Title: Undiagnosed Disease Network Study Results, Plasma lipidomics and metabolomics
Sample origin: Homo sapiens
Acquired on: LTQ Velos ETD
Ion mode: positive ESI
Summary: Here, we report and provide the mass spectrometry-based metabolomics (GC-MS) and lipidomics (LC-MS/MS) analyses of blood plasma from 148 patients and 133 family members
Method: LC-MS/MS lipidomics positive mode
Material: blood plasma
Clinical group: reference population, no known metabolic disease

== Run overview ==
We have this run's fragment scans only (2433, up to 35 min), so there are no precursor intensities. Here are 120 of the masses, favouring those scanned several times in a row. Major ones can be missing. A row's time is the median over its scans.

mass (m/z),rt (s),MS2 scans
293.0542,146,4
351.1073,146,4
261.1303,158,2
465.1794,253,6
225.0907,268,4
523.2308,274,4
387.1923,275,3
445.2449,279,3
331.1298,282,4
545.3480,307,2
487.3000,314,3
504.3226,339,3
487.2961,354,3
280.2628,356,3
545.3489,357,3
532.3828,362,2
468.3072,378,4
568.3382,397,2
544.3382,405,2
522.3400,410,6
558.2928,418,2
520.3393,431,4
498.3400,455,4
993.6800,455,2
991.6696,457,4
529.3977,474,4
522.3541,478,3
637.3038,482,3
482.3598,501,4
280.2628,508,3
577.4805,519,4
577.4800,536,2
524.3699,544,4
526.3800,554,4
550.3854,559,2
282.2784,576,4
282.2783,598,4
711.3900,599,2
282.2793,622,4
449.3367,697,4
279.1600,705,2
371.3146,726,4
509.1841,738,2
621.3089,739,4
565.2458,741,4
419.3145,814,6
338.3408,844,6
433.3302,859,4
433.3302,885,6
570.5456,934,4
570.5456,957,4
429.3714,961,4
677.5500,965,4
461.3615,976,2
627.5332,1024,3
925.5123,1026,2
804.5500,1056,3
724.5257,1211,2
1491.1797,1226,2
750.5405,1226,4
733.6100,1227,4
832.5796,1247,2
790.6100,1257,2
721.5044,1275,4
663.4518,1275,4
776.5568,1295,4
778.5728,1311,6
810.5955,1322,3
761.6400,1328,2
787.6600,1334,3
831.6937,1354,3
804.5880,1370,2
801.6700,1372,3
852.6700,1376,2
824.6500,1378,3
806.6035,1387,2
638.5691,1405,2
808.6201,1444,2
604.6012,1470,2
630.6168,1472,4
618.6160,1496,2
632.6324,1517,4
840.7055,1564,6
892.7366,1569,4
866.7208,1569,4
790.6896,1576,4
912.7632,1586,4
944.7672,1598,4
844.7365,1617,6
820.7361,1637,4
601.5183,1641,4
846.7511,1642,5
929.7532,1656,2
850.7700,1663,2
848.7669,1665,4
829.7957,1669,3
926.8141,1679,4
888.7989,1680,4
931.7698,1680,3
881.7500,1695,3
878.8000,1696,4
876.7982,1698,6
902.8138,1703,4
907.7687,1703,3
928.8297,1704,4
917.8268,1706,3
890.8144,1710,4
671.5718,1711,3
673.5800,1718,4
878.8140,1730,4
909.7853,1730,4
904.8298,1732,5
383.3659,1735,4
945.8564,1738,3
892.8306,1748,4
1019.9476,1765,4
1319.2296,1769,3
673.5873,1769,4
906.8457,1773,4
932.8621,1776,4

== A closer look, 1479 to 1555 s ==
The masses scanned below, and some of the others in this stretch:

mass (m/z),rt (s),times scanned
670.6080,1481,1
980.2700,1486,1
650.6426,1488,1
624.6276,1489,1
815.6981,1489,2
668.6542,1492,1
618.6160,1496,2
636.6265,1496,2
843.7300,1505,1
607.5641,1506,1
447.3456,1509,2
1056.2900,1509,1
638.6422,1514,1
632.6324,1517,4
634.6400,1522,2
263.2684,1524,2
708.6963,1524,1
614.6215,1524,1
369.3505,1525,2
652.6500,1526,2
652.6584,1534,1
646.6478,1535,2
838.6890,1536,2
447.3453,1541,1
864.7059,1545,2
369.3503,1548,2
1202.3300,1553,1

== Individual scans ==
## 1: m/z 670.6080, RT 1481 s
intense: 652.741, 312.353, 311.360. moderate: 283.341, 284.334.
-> Tentative composition C42H81NNaO3+. Another ion of the same compound would help confirm this.

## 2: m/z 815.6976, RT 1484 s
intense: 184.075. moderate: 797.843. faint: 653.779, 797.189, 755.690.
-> Ion C47H96N2O6P+, likely [M+H]+ of C47H95N2O6P; structure open. Class: Sphingolipids.
Peaks: 184.075 C12H10NO+

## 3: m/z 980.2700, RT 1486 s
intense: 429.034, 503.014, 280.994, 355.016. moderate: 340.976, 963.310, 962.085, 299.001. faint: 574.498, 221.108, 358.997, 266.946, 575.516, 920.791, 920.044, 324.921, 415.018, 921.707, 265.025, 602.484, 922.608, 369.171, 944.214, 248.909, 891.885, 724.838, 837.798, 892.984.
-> Reads as siloxane background ion. A better scan would help confirm this.

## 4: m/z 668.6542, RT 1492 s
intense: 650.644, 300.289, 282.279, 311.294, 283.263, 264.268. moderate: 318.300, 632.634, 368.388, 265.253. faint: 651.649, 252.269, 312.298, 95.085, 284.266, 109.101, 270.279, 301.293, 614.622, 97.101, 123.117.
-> Probably Cer 42:0;O3, C42H85NO4, as [M+H]+.
Peaks: 95.085 C7H11+; 252.269 C17H34N+; 264.268 C18H34N+; 265.253 C18H33O+; 282.279 C18H36NO+; 283.263 C18H35O2+; 300.289 C18H38NO2+; 311.294 C20H39O2+; 318.300 C18H40NO3+; 368.388 C24H50NO+; 632.634 C42H82NO2+; 650.644 C42H84NO3+

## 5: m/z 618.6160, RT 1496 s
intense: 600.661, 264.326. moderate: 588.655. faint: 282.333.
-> Reads as inorganic or metal-containing ion. A better scan would help confirm this.

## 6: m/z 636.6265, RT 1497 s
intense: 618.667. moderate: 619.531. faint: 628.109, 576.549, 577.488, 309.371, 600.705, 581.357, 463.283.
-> Composition C41H82NO3+; not identified further. A better scan would help confirm this. Much of the strong signal is not assigned to this ion.

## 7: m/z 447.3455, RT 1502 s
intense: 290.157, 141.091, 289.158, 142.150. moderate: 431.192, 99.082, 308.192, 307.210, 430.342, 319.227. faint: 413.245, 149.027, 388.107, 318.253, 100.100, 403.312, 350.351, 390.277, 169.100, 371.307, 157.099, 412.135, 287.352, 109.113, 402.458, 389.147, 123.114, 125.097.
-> Tentative composition C28H47O4+. Much of the strong signal is not assigned to this ion.

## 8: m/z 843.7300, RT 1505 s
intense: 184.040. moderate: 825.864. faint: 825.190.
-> Tentative composition C49H100N2O6P+. A better scan would help confirm this.

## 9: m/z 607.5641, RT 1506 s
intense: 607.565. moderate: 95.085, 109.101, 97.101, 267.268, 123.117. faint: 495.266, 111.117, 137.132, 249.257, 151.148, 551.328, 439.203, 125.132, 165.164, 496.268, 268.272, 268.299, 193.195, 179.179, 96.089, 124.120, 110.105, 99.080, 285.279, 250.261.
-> Composition C39H75O4+; not identified further. Class: Glycerolipids.
Peaks: 95.085 C7H11+; 97.101 C7H13+; 109.101 C8H13+; 111.117 C8H15+; 123.117 C9H15+; 125.132 C9H17+; 137.132 C10H17+; 151.148 C11H19+; 165.164 C12H21+; 249.257 C18H33+; 267.268 C18H35O+; 607.565 C39H75O4+ (precursor)

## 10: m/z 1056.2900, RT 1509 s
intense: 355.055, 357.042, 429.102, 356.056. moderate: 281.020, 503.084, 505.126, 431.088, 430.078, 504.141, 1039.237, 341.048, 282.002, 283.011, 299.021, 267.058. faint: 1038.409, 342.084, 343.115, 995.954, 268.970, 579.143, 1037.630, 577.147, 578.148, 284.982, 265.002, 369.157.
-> Reads as siloxane background ion. A better scan would help confirm this.

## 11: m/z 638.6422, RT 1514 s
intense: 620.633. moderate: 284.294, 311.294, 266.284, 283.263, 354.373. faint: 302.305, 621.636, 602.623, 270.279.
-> Probably Cer 41:0;O2, C41H83NO3, as [M+H]+.
Peaks: 266.284 C18H36N+; 283.263 C18H35O2+; 284.294 C18H38NO+; 302.305 C18H40NO2+; 311.294 C20H39O2+; 354.373 C23H48NO+; 602.623 C41H80NO+; 620.633 C41H82NO2+

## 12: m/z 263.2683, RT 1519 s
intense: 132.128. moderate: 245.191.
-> Tentative composition C14H35N2O2+. A better scan would help confirm this. Much of the strong signal is not assigned to this ion.

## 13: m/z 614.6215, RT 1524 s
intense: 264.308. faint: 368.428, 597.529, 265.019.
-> Tentative composition C42H80NO+. Another ion of the same compound would help confirm this. Much of the strong signal is not assigned to this ion.

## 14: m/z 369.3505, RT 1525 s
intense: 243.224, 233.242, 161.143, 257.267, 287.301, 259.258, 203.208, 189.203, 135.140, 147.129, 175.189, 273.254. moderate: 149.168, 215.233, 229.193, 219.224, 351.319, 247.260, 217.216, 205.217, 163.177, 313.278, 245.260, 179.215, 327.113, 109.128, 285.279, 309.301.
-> Tentative composition C27H45+. A better scan would help confirm this. Much of the strong signal is not assigned to this ion.

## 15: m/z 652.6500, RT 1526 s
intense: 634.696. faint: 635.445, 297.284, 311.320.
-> Tentative composition C42H84NO3+. The selected precursor is its M+2 isotope peak.

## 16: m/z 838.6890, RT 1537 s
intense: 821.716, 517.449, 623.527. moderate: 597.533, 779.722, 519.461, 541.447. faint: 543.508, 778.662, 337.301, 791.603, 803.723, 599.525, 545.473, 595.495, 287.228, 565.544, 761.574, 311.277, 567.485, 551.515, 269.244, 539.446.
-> Tentative composition C53H92NO6+.
Peaks: 517.449 C33H59NO3+•; 519.461 C30H63O6+; 541.447 C32H61O6+; 599.525 C36H71O6+; 623.527 C41H69NO3+•

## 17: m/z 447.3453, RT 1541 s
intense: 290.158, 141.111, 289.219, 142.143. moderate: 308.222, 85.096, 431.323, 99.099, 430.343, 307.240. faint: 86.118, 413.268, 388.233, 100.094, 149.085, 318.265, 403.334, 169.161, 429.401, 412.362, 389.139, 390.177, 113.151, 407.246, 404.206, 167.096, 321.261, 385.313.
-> Tentative composition C28H47O4+. A better scan would help confirm this. Much of the strong signal is not assigned to this ion.

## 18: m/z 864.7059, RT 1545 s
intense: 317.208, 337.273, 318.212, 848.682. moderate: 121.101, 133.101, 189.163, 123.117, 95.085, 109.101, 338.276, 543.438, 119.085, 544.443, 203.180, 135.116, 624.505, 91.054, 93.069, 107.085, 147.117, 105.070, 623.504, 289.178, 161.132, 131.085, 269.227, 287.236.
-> Composition C55H94NO6+; not identified further. Class: Glycerolipids.
Peaks: 91.054 C7H7+; 93.069 C7H9+; 95.085 C7H11+; 105.070 C8H9+; 107.085 C8H11+; 109.101 C8H13+; 119.085 C9H11+; 121.101 C9H13+; 123.117 C9H15+; 131.085 C10H11+; 133.101 C10H13+; 135.116 C10H15+; 147.117 C11H15+; 161.132 C12H17+; 189.163 C14H21+; 203.180 C15H23+; 269.227 C20H29+; 287.236 C20H31O+; 337.273 C21H37O3+; 543.438 C35H59O4+; 623.504 C41H67O4+

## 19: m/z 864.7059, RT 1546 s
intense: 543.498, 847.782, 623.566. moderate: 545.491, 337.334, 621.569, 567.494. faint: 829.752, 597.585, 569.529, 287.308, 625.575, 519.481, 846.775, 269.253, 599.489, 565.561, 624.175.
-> Tentative composition C55H94NO6+.

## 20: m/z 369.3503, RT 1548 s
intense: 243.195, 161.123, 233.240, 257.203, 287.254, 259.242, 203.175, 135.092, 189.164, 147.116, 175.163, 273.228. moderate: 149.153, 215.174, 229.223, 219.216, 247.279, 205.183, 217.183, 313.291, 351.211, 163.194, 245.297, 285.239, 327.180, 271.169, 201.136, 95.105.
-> Tentative composition C27H45+. A better scan would help confirm this. Much of the strong signal is not assigned to this ion.

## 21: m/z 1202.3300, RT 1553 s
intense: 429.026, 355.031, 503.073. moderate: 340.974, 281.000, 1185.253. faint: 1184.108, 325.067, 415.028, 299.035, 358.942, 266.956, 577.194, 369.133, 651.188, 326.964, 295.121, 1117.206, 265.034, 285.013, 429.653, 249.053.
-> Reads as siloxane background ion. A better scan would help confirm this.

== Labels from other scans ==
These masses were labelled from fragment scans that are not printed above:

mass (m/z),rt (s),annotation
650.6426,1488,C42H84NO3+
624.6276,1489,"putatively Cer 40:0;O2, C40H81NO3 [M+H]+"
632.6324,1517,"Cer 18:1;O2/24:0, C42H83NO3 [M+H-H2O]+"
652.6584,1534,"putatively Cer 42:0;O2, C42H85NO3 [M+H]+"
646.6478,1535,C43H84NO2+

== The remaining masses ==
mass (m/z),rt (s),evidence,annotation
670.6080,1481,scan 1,tentatively C42H81NNaO3+
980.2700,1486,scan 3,probably a siloxane background ion
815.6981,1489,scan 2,probably C47H95N2O6P [M+H]+
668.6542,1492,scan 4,"likely Cer 42:0;O3, C42H85NO4 [M+H]+"
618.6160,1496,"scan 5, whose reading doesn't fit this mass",no label
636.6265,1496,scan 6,probably C41H82NO3+ (the spectrum may be mixed)
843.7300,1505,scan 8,tentatively C49H100N2O6P+
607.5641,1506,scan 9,C39H75O4+
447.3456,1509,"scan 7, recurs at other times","tentatively C28H47O4+ (the spectrum may be mixed) (perhaps background, or a peak's tail)"
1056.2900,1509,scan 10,probably a siloxane background ion
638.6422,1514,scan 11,"likely Cer 41:0;O2, C41H83NO3 [M+H]+"
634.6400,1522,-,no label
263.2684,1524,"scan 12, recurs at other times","tentatively C14H35N2O2+ (the spectrum may be mixed) (perhaps background, or a peak's tail)"
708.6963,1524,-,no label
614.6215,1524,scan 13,tentatively C42H80NO+ (the spectrum may be mixed)
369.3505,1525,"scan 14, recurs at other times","tentatively C27H45+ (the spectrum may be mixed) (perhaps background, or a peak's tail)"
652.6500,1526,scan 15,perhaps an isotope peak of C42H84NO3+
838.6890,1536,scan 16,tentatively C53H92NO6+
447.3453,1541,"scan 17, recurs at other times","tentatively C28H47O4+ (the spectrum may be mixed) (perhaps background, or a peak's tail)"
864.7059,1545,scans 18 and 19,C55H94NO6+
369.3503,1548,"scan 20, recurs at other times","tentatively C27H45+ (the spectrum may be mixed) (perhaps background, or a peak's tail)"
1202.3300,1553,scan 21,probably a siloxane background ion